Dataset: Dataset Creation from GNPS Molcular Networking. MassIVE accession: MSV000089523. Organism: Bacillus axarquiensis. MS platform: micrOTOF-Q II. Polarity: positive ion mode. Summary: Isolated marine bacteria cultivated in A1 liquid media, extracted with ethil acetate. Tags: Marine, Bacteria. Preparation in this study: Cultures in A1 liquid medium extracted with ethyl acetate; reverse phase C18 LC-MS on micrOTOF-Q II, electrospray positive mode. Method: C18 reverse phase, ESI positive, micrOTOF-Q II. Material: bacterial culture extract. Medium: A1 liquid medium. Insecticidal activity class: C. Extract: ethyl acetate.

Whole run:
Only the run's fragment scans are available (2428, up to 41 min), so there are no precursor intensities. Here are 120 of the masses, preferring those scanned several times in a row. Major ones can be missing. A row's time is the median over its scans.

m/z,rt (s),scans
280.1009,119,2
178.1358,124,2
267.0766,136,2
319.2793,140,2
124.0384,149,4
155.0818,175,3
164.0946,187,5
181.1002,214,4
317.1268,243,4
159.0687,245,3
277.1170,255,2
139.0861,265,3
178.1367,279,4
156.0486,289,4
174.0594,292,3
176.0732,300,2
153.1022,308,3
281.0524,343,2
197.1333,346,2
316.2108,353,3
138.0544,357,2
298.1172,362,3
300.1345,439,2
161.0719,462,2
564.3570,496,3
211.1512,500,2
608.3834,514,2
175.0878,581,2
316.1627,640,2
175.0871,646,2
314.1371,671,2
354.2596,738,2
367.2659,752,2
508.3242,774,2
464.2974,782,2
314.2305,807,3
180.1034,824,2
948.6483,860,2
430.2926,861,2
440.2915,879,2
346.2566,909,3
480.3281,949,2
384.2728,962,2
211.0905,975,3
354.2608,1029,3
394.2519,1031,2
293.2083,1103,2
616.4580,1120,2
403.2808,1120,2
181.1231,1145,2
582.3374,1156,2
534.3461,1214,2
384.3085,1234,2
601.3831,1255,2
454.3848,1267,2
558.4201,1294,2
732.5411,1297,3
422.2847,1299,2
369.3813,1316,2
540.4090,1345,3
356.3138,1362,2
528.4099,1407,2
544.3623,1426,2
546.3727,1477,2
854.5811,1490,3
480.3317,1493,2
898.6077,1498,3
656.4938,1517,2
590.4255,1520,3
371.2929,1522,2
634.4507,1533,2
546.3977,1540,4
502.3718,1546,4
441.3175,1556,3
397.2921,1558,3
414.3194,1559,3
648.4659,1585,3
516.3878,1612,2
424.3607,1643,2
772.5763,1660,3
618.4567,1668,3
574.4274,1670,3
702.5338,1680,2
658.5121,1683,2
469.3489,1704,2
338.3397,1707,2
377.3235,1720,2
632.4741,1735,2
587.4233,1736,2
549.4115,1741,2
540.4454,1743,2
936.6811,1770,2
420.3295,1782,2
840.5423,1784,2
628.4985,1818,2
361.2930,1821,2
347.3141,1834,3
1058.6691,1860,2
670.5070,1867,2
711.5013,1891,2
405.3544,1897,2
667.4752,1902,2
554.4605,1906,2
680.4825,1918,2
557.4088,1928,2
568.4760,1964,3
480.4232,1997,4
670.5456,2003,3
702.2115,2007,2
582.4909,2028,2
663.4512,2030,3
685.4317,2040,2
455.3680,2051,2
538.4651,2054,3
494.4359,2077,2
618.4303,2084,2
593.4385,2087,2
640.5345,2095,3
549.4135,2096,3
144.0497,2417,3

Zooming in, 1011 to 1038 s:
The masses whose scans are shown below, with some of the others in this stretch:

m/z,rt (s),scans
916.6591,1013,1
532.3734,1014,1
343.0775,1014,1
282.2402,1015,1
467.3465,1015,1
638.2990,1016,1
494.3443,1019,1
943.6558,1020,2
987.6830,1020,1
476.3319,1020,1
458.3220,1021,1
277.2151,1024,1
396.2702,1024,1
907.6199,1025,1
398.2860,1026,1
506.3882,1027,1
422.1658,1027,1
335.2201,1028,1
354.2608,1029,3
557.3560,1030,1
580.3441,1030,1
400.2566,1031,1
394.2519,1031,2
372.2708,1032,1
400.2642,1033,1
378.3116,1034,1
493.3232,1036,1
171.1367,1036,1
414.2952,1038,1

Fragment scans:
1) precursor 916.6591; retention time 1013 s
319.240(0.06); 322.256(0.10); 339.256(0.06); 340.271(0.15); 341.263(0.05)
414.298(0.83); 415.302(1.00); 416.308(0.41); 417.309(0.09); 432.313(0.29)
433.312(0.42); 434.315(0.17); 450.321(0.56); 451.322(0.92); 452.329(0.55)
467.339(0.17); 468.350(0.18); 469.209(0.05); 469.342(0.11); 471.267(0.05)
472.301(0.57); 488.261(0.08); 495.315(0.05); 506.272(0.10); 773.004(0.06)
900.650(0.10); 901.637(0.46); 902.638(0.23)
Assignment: The ion is C52H90N3O10+. Another ion of the same compound would help confirm this.
Fragment ions: 902.638 C51H88N3O10+ (loss of CH2) | 450.321 C26H44NO5+ | 415.302 C23H43O6+ | 341.263 C20H37O4+ | 340.271 C22H34N3+ | 322.256 C16H36NO5+

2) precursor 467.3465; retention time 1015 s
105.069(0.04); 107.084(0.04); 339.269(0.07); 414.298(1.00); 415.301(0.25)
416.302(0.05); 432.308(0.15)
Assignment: Likely formula C26H43NO5 ([M+NH4]+, ion C26H47N2O5+). Likely class: Steroids and steroid derivatives.
Fragment ions: 432.308 C26H42NO4+ (loss of H2O + NH3) | 414.298 C26H40NO3+ (loss of 2 H2O + NH3) | 339.269 C24H35O+ | 107.084 C8H11+ | 105.069 C8H9+
Ranked candidates for C26H43NO5 [M+NH4]+: Glycohyodeoxycholic acid, CC(CCC(=O)NCC(=O)O)C1CCC2C3CC(O)C4CC(O)CCC4(C)C3CCC12C 0.24 | glycodeoxycholic acid, CC(CCC(=O)NCC(=O)O)C1CCC2C3CCC4CC(O)CCC4(C)C3CC(O)C12C 0.23 | none of these 0.53

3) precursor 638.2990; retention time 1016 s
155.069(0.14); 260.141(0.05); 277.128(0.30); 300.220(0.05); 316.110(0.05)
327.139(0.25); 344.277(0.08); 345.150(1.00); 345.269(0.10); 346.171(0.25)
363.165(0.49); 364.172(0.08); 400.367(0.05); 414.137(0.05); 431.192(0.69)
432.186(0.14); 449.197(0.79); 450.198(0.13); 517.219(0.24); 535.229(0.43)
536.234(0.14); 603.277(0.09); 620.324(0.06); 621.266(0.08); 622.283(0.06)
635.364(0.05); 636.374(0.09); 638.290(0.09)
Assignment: The ion is C28H48NO15+. Likely class: Carboxylic acids and derivatives.
Fragment ions: 621.266 C28H45O15+ (loss of NH3) | 449.197 C20H33O11+ | 432.186 C19H30NO10+ | 431.192 C20H31O10+ | 363.165 C16H27O9+ | 346.171 C12H28NO10+ | 344.277 C19H38NO4+ | 316.110 C24H14N+ | 277.128 C12H21O7+ | 260.141 C19H18N+ | 155.069 C8H11O3+

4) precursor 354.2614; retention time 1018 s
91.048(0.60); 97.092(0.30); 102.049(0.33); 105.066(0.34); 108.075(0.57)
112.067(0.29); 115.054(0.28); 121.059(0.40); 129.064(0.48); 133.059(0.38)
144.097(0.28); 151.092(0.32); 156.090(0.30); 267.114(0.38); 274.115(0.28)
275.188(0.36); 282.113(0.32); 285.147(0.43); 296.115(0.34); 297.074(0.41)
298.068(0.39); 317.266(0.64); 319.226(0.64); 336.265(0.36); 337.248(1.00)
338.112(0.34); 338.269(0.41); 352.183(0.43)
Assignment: Ion formula probably C20H36NO4+. Some main peaks are unassigned, so the spectrum may be mixed.

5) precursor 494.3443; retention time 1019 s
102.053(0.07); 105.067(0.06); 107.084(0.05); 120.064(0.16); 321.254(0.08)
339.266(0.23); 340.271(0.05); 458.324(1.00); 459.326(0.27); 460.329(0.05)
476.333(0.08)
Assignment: Tentatively Thr-DCA, CC(O)C(NC(=O)CCC(C)C1CCC2C3CCC4CC(O)CCC4(C)C3CC(O)C12C)C(=O)O or a related isomer (C28H47NO6, [M+H]+). Likely class: Steroids and steroid derivatives.
Fragment ions: 476.333 C28H46NO5+ (loss of H2O) | 458.324 C28H44NO4+ (loss of 2 H2O) | 120.064 C4H10NO3+ | 107.084 C8H11+ | 102.053 C4H8NO2+

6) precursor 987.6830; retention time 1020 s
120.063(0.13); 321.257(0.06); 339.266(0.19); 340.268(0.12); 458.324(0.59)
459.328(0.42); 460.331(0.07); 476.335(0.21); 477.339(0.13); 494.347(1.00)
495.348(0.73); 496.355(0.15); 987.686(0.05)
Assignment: Comes out with scan 5, and together they fit one molecule, C28H47NO6, as [M+H]+ there and [2M+H]+ here. The ion is then C56H95N2O12+.
Fragment ions: 987.686 C56H95N2O12+ (precursor) | 494.347 C28H48NO6+ | 476.335 C28H46NO5+ | 458.324 C28H44NO4+ | 321.257 C24H33+

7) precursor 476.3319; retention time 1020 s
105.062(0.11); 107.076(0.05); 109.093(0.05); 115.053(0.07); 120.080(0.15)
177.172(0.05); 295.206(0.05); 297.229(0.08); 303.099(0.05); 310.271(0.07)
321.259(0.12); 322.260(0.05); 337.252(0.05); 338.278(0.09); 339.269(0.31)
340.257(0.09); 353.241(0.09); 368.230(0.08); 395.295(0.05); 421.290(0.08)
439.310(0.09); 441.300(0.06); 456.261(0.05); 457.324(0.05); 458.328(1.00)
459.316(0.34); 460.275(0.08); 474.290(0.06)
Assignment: Elutes with scan 5, and the two masses fit one molecule, C28H47NO6, as [M+H]+ there and [M+H-H2O]+ here. That would make the ion C28H46NO5+.
Fragment ions: 458.328 C28H44NO4+ (loss of H2O) | 441.300 C28H41O4+ (loss of H2O + NH3) | 421.290 C25H41O5+ (loss of C3H5N) | 395.295 C27H39O2+ | 339.269 C24H35O+ | 321.259 C17H37O5+ | 310.271 C19H36NO2+ | 120.080 C8H10N+ | 115.053 C9H7+

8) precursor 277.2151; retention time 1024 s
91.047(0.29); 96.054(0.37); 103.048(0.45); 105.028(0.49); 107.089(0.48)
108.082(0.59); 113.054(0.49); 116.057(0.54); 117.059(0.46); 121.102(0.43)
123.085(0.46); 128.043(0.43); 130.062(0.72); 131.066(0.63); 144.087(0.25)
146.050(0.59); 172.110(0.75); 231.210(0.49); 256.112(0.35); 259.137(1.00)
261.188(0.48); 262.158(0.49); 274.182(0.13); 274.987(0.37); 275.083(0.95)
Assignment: Neutral losses: CH2O2 to 231.210. Small ions: 121.102 C9H13+. Formula: undetermined. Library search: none.

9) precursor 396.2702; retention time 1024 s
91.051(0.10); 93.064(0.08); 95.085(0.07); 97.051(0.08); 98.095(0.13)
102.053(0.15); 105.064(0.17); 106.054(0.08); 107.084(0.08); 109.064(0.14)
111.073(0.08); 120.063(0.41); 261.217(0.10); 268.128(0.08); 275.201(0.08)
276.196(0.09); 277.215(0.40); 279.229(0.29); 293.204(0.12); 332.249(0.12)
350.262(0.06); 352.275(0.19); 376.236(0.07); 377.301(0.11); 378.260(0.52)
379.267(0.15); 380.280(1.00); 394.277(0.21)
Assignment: Ion formula probably C22H38NO5+.

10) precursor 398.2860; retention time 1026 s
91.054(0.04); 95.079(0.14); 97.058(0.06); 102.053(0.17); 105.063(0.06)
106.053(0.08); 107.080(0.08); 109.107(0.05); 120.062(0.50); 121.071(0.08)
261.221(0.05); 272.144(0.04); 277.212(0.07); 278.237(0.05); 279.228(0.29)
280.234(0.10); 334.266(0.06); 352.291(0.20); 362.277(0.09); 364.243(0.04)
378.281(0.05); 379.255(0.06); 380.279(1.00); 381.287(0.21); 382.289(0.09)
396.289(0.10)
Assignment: Ion formula probably C22H40NO5+.
Fragment ions: 380.279 C22H38NO4+ (loss of H2O) | 364.243 C21H34NO4+ | 279.228 C18H31O2+ | 277.212 C18H29O2+ | 261.221 C18H29O+ | 102.053 C4H8NO2+ | 91.054 C7H7+

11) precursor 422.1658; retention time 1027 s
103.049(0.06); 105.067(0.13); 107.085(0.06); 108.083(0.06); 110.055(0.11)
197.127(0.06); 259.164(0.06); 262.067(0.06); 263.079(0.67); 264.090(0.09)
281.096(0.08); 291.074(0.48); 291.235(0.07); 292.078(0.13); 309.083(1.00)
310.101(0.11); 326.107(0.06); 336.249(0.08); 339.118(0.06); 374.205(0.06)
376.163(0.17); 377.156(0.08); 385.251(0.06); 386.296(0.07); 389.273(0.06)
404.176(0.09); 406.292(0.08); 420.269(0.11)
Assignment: Neutral losses: CH2O2 to 376.163. Candidate ion formulas, none certain: C21H23F3N3O3+, score 0.10. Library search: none.

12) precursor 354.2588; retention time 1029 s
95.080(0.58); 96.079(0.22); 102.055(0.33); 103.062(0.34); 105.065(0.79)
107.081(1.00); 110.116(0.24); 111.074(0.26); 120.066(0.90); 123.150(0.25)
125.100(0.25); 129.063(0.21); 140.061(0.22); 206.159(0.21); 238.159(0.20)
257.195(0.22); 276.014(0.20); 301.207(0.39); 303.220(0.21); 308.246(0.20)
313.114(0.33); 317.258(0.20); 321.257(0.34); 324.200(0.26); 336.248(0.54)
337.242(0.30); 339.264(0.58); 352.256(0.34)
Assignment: Neutral losses: H2O to 336.248. Small ions: 102.055 C4H8NO2+. Formula: undetermined. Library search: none.

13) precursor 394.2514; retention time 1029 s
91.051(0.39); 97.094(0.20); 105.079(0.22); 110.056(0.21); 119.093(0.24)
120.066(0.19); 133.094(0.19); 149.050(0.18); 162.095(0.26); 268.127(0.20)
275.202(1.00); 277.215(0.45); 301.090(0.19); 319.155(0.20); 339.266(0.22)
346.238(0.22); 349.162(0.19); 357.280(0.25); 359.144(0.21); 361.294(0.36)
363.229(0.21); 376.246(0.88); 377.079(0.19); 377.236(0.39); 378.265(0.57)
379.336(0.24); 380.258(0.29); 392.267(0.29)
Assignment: Ion formula probably C20H37NNaO5+. Another ion of the same compound would help confirm this.

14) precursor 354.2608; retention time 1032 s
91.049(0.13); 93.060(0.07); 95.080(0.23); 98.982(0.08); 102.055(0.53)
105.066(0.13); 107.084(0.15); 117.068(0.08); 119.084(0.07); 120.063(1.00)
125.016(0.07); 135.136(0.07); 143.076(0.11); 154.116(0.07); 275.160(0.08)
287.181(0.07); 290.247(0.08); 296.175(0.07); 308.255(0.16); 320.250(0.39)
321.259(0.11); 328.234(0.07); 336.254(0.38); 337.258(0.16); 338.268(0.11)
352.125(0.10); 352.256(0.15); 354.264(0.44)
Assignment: Likely formula C20H35NO4 ([M+H]+, ion C20H36NO4+). Some main peaks are unassigned, so the spectrum may be mixed.

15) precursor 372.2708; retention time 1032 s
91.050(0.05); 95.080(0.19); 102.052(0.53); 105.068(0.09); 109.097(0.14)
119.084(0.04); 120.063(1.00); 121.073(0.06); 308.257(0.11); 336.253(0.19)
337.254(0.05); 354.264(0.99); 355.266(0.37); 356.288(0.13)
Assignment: Ion formula probably C20H38NO5+. This scan alone may not settle the call. Some main peaks are unassigned, so the spectrum may be mixed.

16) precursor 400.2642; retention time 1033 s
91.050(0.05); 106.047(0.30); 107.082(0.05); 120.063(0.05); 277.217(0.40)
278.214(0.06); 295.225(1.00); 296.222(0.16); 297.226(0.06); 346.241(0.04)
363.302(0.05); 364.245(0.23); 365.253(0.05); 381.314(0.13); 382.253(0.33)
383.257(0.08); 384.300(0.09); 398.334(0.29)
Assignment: Ion formula probably C21H38NO6+.
Fragment ions: 382.253 C21H36NO5+ (loss of H2O) | 364.245 C21H34NO4+ (loss of 2 H2O) | 296.222 C17H30NO3+ | 295.225 C18H31O3+ | 277.217 C18H29O2+ | 120.063 C4H10NO3+

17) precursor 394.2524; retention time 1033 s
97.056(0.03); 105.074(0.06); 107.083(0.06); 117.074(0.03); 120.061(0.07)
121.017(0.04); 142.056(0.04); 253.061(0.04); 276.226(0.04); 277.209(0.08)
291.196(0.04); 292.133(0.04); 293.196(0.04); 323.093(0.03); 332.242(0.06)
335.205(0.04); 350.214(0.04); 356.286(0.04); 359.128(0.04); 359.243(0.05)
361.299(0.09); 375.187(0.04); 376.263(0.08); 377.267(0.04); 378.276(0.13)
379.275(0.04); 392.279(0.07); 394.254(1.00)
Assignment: Ion formula probably C20H37NNaO5+. Another ion of the same compound would help confirm this.

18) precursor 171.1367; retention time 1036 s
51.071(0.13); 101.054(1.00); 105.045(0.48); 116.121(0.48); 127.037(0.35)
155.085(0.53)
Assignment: Ion formula probably C10H19O2+. Some main peaks are unassigned, so the spectrum may be mixed.

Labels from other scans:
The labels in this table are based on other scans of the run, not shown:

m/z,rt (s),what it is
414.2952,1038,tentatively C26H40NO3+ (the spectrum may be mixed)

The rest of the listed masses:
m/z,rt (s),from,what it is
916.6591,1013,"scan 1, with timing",probably [2M+NH4]+ of the molecule that gives 467.3465 (C26H43NO5)
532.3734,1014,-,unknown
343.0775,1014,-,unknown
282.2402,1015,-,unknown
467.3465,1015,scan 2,probably C26H43NO5 [M+NH4]+
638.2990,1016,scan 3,C28H48NO15+
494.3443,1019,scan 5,"tentatively Thr-DCA or an isomer, C28H47NO6 [M+H]+"
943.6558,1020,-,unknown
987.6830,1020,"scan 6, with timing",probably [2M+H]+ of the molecule that gives 494.3443 (tentatively Thr-DCA or an isomer)
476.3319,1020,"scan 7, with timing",probably [M+H-H2O]+ of the molecule that gives 494.3443 (tentatively Thr-DCA or an isomer)
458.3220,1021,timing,probably [M+H-2H2O]+ of the molecule that gives 494.3443 (tentatively Thr-DCA or an isomer)
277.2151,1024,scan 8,unknown
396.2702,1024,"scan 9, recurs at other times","tentatively C22H38NO5+ (perhaps background, or a peak's tail)"
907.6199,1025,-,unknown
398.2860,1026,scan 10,tentatively C22H40NO5+
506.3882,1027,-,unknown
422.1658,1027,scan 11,unknown
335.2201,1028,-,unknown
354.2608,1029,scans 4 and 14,probably C20H35NO4 [M+H]+ (the spectrum may be mixed)
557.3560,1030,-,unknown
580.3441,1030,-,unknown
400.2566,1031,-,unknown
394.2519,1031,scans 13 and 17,tentatively C20H37NNaO5+
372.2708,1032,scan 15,tentatively C20H38NO5+ (the spectrum may be mixed)
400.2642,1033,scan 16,tentatively C21H38NO6+
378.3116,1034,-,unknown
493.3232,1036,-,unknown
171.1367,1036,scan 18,tentatively C10H19O2+ (the spectrum may be mixed)

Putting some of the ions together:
- At 1015 s, 2 masses probably come from one molecule, C26H43NO5: 467.3465 [M+NH4]+ and 916.6591 [2M+NH4]+.
- At 1019 s, 4 masses probably come from one molecule, tentatively Thr-DCA or an isomer (C28H47NO6): 494.3443 [M+H]+, 476.3319 [M+H-H2O]+, 458.3220 [M+H-2H2O]+ and 987.6830 [2M+H]+.